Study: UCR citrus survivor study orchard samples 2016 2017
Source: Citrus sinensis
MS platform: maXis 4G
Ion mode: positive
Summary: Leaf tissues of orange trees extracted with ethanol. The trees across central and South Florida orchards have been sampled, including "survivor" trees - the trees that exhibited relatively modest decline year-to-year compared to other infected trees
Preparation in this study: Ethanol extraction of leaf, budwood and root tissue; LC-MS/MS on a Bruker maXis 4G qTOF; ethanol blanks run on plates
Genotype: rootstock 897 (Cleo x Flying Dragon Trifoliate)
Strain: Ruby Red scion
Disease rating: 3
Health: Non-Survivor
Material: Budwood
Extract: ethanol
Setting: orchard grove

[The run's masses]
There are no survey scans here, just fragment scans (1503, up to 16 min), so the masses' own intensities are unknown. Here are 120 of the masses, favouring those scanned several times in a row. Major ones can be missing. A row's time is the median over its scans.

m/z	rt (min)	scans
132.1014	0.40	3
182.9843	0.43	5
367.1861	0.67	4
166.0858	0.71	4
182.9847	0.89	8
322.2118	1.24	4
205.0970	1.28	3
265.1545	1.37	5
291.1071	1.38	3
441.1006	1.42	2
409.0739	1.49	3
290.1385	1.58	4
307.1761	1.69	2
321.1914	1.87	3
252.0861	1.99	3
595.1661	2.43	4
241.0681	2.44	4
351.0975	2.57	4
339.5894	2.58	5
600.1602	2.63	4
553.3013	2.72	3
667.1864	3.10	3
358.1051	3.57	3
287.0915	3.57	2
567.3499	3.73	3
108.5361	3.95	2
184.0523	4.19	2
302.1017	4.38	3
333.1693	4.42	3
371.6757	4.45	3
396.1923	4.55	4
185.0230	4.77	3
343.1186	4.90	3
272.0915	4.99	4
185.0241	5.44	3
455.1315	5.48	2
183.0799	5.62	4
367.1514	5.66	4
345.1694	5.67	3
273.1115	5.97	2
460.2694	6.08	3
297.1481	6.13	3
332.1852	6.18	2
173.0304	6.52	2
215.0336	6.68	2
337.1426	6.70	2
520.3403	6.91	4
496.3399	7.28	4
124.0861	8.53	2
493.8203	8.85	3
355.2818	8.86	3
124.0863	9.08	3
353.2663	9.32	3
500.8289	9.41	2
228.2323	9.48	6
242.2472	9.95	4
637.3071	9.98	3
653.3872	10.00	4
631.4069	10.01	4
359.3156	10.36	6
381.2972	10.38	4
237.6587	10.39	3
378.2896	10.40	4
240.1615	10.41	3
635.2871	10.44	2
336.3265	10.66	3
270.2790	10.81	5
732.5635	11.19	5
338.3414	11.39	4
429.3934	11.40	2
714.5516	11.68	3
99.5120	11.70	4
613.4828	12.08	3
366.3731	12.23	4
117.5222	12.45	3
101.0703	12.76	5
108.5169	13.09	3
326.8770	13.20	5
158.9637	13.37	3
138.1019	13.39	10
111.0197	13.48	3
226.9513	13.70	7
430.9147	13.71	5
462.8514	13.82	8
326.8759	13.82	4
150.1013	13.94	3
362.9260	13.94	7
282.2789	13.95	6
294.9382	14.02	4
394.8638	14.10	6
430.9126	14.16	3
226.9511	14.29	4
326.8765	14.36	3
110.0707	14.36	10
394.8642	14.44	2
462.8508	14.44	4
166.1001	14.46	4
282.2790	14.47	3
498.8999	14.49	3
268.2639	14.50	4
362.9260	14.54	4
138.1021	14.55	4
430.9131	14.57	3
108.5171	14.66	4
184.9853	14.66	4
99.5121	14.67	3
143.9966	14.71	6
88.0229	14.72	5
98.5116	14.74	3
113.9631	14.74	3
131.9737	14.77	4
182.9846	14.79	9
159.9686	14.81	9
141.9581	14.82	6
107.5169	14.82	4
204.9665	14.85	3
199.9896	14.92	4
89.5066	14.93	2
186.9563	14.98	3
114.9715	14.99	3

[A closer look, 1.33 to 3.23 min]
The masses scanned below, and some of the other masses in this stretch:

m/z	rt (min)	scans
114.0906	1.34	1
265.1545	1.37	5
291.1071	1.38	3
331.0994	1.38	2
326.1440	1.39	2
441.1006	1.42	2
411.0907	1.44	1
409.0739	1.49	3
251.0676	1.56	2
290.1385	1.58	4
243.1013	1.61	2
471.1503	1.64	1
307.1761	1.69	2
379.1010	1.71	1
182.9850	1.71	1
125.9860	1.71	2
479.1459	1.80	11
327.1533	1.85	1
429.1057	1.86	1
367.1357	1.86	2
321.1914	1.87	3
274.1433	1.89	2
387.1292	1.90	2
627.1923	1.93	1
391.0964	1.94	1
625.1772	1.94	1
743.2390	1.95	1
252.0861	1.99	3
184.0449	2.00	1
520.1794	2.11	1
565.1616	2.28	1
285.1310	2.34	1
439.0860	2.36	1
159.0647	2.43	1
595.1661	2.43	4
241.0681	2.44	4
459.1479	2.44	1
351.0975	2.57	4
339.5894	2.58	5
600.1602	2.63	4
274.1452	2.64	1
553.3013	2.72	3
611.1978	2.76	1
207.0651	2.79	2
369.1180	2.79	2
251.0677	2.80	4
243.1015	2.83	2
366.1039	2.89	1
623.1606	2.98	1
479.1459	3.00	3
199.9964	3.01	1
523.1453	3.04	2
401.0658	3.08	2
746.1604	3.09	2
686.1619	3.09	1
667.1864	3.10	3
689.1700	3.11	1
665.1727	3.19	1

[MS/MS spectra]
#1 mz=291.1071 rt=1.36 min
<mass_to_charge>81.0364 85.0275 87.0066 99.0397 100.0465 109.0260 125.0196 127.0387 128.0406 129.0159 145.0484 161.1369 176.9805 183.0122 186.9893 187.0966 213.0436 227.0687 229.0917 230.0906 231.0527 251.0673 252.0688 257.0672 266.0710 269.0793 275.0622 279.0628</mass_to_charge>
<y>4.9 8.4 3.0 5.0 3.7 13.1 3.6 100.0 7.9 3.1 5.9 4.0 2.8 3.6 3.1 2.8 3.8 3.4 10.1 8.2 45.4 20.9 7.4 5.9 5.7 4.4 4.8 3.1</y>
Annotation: Ion formula probably C12H19O8+. This scan alone may not settle the call. Estimated probability 0.81.
Peak formulas, by exact mass: 257.0672 = C11H13O7+ | 145.0484 = C6H9O4+ | 127.0387 = C6H7O3+ | 85.0275 = C4H5O2+

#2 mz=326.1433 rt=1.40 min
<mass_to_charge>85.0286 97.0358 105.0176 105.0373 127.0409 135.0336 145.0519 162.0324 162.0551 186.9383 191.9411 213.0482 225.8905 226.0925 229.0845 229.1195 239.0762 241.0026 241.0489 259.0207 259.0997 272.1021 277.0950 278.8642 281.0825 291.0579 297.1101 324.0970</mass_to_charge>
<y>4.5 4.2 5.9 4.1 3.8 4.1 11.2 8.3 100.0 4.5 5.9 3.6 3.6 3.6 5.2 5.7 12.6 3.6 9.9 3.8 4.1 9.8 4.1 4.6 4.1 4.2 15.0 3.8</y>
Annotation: Ion formula probably C12H24NO9+. This scan alone may not settle the call. Estimated probability 0.87.
Peak formulas, by exact mass: 259.0997 = C8H19O9+ (C4H5N lost) | 239.0762 = C8H15O8+ (C4H9NO lost) | 162.0551 = C9H8NO2+ | 105.0176 = C3H5O4+ | 85.0286 = C4H5O2+

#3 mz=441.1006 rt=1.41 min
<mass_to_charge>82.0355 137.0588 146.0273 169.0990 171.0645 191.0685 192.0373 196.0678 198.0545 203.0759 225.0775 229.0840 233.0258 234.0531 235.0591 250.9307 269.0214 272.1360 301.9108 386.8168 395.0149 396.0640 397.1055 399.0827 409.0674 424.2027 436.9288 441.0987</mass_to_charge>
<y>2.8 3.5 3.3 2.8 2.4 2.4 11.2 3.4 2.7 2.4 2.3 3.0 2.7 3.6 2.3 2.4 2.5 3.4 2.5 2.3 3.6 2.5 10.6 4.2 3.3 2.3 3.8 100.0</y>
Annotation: Ion formula probably C17H22NaO12+. This scan alone may not settle the call.

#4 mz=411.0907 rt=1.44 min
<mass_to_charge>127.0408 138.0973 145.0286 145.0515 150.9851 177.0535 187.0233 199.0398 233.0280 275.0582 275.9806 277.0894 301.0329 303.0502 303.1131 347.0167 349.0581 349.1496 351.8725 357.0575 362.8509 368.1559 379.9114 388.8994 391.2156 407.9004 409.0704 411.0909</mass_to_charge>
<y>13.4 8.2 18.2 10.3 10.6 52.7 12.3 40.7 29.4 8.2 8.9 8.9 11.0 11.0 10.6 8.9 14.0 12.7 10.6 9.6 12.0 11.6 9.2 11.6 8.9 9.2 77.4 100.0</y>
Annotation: Ion formula probably C16H20NaO11+. This ion alone may not settle the call.

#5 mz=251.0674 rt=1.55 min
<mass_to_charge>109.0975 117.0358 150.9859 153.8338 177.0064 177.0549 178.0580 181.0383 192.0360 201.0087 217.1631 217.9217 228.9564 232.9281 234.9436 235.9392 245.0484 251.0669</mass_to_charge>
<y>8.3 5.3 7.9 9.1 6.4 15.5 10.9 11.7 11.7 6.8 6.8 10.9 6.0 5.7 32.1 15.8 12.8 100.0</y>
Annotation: Ion formula C14H12NaO3+; adduct and structure open. This ion alone may not settle the call.

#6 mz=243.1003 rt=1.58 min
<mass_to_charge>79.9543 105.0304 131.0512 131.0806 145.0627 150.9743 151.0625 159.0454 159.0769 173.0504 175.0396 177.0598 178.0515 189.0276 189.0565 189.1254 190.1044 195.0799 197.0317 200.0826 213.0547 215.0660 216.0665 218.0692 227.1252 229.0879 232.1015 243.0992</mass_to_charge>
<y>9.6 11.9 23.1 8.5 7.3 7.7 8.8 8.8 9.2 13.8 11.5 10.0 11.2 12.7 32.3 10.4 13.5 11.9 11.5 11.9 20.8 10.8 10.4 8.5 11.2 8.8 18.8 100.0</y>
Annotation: Ion formula C15H15O3+; adduct and structure open. This scan alone may not settle the call. Much of the strong signal is not assigned to this ion.

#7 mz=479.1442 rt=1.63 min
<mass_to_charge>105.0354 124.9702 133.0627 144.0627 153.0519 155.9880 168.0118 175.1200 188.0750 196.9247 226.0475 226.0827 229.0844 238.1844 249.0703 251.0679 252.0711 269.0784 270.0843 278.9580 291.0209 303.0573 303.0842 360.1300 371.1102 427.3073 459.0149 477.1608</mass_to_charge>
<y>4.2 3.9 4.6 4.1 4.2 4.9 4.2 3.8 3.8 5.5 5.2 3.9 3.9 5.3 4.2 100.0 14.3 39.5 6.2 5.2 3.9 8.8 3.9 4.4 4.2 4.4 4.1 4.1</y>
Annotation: Ion formula C28H24NaO6+; adduct and structure open. This scan alone may not settle the call. Estimated probability 0.92.
Peak formulas, by exact mass: 153.0519 = C6H10NaO3+ | 133.0627 = C7H10NaO+

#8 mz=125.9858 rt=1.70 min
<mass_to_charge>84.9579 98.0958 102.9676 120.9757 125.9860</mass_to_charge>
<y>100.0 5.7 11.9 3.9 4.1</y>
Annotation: Reads as calcium adduct ion (CaC3H4NO2+). This scan alone may not settle the call. Estimated probability 0.75.

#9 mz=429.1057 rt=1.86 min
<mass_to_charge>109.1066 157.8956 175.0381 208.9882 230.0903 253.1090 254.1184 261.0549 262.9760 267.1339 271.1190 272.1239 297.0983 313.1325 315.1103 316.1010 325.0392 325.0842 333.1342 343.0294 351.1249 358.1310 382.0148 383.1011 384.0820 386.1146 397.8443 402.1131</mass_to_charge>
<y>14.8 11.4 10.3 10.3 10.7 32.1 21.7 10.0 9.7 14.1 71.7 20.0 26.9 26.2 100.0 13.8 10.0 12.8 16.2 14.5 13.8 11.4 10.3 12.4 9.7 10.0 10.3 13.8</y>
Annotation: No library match. Candidate ion formulas, none certain: C18H22ClN2O8+, score 0.14. Losses from the precursor: CH2O2 to 383.1011.

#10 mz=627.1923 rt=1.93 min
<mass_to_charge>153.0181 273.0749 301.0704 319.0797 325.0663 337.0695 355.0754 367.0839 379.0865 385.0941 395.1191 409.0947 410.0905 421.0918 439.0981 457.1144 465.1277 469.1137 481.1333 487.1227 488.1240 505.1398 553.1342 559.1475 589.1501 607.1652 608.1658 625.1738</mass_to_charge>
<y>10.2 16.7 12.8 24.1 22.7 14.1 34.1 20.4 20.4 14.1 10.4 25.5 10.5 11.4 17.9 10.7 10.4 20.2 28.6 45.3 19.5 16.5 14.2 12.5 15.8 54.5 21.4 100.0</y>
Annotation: C28H35O16+; most likely C28H34O16 as [M+H]+. No structure assigned.

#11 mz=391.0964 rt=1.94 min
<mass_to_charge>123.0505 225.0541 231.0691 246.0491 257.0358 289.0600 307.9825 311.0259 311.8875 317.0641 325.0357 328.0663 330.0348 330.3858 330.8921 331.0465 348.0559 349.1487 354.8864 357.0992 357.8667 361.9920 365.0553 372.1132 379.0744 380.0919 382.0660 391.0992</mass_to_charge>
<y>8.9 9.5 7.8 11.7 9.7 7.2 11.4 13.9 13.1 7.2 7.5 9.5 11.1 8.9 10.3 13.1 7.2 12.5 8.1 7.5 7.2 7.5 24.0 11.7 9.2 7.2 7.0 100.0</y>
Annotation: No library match. No formula scored well.

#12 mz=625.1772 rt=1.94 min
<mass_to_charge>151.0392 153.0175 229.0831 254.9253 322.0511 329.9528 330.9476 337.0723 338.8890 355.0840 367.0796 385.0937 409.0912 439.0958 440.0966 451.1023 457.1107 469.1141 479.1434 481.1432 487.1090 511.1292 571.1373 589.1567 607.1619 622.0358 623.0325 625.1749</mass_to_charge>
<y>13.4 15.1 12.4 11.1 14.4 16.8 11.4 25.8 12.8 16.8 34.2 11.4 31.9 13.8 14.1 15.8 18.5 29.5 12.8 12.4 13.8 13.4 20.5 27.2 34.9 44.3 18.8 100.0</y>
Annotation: Ion formula C28H33O16+; adduct and structure open. Estimated probability 0.98.
Peak formulas, by exact mass: 625.1749 = C28H33O16+ precursor | 607.1619 = C28H31O15+ (H2O lost) | 589.1567 = C28H29O14+ (2 H2O lost) | 511.1292 = C19H27O16+ | 487.1090 = C20H23O14+ | 469.1141 = C17H25O15+ | 457.1107 = C23H21O10+ | 367.0796 = C20H15O7+ | 355.0840 = C12H19O12+ | 337.0723 = C19H13O6+ | 153.0175 = C7H5O4+ | 151.0392 = C8H7O3+

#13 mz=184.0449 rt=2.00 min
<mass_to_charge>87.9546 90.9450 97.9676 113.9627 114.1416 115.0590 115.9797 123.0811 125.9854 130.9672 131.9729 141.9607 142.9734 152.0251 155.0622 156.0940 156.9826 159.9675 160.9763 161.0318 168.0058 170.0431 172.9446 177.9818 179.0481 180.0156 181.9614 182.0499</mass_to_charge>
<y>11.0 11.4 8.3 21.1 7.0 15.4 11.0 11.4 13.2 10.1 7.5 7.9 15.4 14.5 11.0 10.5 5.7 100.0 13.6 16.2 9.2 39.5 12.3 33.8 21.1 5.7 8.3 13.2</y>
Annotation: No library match. No formula scored well.

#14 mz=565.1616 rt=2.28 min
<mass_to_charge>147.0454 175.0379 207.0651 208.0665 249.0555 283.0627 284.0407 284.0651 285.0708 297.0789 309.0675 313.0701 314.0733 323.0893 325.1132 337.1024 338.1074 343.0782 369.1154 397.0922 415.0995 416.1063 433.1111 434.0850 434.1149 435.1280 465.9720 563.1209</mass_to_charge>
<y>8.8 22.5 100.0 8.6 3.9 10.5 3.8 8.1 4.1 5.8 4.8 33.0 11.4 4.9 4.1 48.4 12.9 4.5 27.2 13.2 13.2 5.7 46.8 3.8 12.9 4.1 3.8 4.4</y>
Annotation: C26H29O14+; most likely C26H28O14 as [M+H]+. No structure assigned. Estimated probability 0.95.
Chance of each structure for C26H28O14 [M+H]+: O=c1cc(-c2ccc(O)cc2)oc2c(C3OC(CO)C(O)C(O)C3OC3OCC(O)C(O)C3O)c(O)cc(O)c12 0.06 | O=c1cc(-c2ccc(O)cc2)oc2c(C3OC(CO)C(O)C(O)C3OC3OC(CO)C(O)C3O)c(O)cc(O)c12 0.04 | not listed 0.90
Peak formulas, by exact mass: 435.1280 = C21H23O10+ | 433.1111 = C21H21O10+ | 415.0995 = C21H19O9+ | 397.0922 = C21H17O8+ | 369.1154 = C17H21O9+ | 343.0782 = C18H15O7+ | 325.1132 = C12H21O10+ | 323.0893 = C19H15O5+ | 313.0701 = C17H13O6+ | 297.0789 = C10H17O10+ | 207.0651 = C11H11O4+ | 175.0379 = C10H7O3+

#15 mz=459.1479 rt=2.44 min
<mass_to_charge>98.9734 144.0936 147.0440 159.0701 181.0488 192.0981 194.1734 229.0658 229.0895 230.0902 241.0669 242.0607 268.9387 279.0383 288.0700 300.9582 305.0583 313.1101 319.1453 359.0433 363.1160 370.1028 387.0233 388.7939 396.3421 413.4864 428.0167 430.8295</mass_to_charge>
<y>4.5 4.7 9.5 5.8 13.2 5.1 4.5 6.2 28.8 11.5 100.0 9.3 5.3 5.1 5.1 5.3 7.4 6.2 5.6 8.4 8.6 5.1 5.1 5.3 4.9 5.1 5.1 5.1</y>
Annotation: Tentatively triacetin, CC(=O)OCC(COC(C)=O)OC(C)=O or a related isomer (C9H14O6, [2M+Na]+). This ion alone may not settle the call. Estimated probability 0.55.
Peak formulas, by exact mass: 313.1101 = C11H21O10+ | 241.0669 = C9H14NaO6+ | 229.0895 = C7H17O8+ | 229.0658 = C17H9O+ | 181.0488 = C9H9O4+ | 147.0440 = C9H7O2+

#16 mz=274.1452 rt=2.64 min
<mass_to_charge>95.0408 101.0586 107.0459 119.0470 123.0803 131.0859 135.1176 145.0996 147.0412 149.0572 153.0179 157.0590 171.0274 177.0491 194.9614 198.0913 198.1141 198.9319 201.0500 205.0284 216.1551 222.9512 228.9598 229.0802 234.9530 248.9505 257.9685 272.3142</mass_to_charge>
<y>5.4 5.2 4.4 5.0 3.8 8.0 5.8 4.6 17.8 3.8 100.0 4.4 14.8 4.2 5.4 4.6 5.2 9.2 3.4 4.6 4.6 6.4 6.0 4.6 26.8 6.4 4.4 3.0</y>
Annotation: Ion formula C16H20NO3+; adduct and structure open. This scan alone may not settle the call.

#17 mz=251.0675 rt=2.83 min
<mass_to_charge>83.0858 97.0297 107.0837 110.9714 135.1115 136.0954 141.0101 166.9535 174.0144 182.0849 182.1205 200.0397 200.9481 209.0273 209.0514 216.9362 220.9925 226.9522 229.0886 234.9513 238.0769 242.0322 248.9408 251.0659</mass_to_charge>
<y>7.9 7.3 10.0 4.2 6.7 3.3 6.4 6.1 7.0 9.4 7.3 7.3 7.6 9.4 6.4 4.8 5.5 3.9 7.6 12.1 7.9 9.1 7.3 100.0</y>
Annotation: Ion formula C14H12NaO3+; adduct and structure open. This ion alone may not settle the call.

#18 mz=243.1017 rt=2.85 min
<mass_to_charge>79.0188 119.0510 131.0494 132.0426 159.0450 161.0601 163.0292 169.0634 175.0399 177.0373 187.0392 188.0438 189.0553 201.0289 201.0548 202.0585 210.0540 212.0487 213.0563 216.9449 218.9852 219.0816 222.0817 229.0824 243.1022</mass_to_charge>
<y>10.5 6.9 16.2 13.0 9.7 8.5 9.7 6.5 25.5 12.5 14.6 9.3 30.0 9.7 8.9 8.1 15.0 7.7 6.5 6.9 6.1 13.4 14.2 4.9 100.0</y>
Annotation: Ion formula C15H15O3+; adduct and structure open.

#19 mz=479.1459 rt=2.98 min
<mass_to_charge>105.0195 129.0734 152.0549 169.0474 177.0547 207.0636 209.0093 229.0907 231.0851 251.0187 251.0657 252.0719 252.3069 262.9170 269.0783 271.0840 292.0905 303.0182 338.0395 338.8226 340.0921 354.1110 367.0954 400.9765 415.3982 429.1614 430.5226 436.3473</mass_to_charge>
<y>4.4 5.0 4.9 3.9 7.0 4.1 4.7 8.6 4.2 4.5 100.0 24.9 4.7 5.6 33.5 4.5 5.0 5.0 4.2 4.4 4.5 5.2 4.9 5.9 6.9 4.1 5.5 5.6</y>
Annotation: Ion formula C28H24NaO6+; adduct and structure open. This scan alone may not settle the call. Estimated probability 0.93.
Peak formulas, by exact mass: 251.0657 = C14H12NaO3+ | 209.0093 = C9H5O6+ | 177.0547 = C10H9O3+ | 105.0195 = C3H5O4+

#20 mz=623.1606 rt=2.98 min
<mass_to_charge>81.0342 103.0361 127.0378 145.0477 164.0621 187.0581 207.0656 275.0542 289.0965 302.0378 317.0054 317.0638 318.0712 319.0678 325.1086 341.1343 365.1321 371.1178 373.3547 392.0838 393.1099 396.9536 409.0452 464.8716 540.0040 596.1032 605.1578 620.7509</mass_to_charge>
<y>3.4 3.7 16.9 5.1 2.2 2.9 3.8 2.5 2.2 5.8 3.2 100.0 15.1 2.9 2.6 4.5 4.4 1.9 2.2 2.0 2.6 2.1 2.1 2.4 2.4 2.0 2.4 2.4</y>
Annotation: Tentatively COc1cc(-c2oc3cc(O)cc(O)c3c(=O)c2OC2OC(COC(=O)CC(C)(O)CC(=O)O)C(O)C(O)C2O)ccc1O or a related isomer (C28H30O16, [M+H]+). Estimated probability 0.55.
Peak formulas, by exact mass: 341.1343 = C27H17+ | 317.0638 = C16H13O7+ | 127.0378 = C6H7O3+

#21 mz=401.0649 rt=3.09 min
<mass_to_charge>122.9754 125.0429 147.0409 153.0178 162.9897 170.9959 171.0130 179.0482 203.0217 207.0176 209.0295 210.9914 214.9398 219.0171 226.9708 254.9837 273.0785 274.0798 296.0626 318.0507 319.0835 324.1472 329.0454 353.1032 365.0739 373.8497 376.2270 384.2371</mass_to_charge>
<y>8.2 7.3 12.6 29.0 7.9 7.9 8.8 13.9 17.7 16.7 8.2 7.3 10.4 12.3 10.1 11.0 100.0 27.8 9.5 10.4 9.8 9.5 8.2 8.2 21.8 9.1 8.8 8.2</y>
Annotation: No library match. Candidate ion formulas, none certain: C15H17N2O9S+, score 0.20.

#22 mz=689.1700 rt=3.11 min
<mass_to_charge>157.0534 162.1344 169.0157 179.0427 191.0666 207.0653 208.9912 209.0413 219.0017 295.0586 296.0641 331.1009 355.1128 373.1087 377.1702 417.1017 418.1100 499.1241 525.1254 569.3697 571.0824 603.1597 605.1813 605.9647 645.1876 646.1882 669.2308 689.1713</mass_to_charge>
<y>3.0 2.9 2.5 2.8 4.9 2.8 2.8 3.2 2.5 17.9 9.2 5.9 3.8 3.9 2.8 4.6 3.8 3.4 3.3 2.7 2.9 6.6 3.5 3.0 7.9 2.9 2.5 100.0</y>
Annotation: Ion formula probably C30H34NaO17+. Estimated probability 0.60.
Chance of each structure for C30H34O17 [M+Na]+: 6''-O-Malonylnaringin, CC1OC(OC2C(Oc3cc(O)c4c(c3)OC(c3ccc(O)cc3)CC4=O)OC(COC(=O)CC(=O)O)C(O)C2O)C(O)C(O)C1O 0.11 | not listed 0.89
Peak formulas, by exact mass: 689.1713 = C30H34NaO17+ precursor | 603.1597 = C25H31O17+ (C5H3Na lost) | 377.1702 = C22H26NaO4+ | 209.0413 = C8H10NaO5+ | 207.0653 = C11H11O4+ | 191.0666 = C9H12NaO3+

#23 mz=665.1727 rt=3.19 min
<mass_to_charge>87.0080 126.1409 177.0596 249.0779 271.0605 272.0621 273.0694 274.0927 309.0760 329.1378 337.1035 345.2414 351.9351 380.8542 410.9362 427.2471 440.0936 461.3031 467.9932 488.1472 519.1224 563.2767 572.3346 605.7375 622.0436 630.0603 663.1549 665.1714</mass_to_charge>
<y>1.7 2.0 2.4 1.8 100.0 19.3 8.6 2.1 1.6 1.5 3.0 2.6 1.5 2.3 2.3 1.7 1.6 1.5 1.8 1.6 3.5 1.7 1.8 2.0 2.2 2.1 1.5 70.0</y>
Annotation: C30H33O17+; most likely C30H32O17 as [M+H]+. No structure assigned. Estimated probability 0.87.
Chance of each structure for C30H32O17 [M+H]+: Apigenin 7-(6''-malonylneohesperidoside), CC1OC(OC2C(Oc3cc(O)c4c(=O)cc(-c5ccc(O)cc5)oc4c3)OC(COC(=O)CC(=O)O)C(O)C2O)C(O)C(O)C1O 0.45 | not listed 0.55
Peak formulas, by exact mass: 665.1714 = C30H33O17+ precursor | 271.0605 = C15H11O5+

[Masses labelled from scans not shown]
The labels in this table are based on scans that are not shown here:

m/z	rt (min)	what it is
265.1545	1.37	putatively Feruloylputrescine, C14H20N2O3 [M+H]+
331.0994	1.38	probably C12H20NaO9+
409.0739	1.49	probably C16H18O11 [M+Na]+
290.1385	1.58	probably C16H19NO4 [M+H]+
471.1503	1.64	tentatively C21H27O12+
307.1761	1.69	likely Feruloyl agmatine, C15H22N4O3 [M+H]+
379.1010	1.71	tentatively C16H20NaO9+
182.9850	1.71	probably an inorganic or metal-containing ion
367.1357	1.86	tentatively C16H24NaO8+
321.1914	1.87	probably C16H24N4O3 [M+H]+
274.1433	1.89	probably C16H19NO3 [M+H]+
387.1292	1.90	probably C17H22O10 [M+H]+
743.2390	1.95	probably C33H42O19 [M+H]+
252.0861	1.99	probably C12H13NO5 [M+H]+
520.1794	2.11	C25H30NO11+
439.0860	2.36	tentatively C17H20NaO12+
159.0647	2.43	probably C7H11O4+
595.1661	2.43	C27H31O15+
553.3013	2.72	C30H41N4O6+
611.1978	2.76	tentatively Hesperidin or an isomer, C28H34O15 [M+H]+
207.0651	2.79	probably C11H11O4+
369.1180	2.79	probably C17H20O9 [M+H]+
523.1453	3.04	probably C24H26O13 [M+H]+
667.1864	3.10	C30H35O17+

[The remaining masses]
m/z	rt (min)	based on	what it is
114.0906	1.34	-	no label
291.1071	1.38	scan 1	tentatively C12H19O8+
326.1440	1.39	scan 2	tentatively C12H24NO9+
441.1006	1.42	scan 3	tentatively C17H22NaO12+
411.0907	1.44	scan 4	tentatively C16H20NaO11+
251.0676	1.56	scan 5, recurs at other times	probably C14H12NaO3+ (perhaps background, or a peak's tail)
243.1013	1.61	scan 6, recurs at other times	probably C15H15O3+ (the spectrum may be mixed) (perhaps background, or a peak's tail)
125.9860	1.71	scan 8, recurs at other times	probably a calcium adduct ion (perhaps background, or a peak's tail)
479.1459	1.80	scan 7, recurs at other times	probably C28H24NaO6+ (perhaps background, or a peak's tail)
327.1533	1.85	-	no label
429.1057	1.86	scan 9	no label
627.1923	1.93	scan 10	probably C28H34O16 [M+H]+
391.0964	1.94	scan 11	no label
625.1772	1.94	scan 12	C28H33O16+
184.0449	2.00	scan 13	no label
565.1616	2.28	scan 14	probably C26H28O14 [M+H]+
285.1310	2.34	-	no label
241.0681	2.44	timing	probably [M+Na]+ of the molecule that gives 459.1479 (tentatively triacetin or an isomer)
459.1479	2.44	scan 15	tentatively triacetin or an isomer, C9H14O6 [2M+Na]+
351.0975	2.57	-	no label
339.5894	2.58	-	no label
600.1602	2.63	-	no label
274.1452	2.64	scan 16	probably C16H20NO3+
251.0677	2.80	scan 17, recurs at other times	probably C14H12NaO3+ (perhaps background, or a peak's tail)
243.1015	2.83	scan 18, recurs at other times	probably C15H15O3+ (perhaps background, or a peak's tail)
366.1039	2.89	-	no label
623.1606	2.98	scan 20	tentatively COc1cc(-c2oc3cc(O)cc(O)c3c(=O)c2OC2OC(COC(=O)CC(C)(O)CC(=O)O)C(O)C(O)C2O)ccc1O or an isomer, C28H30O16 [M+H]+
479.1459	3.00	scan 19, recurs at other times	probably C28H24NaO6+ (perhaps background, or a peak's tail)
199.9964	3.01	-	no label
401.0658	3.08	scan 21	no label
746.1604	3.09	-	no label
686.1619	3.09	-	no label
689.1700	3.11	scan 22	tentatively C30H34NaO17+
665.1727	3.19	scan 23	probably C30H32O17 [M+H]+

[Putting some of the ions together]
- At 2.44 min, 2 masses probably come from one molecule, tentatively triacetin or an isomer (C9H14O6): 459.1479 [2M+Na]+ and 241.0681 [M+Na]+.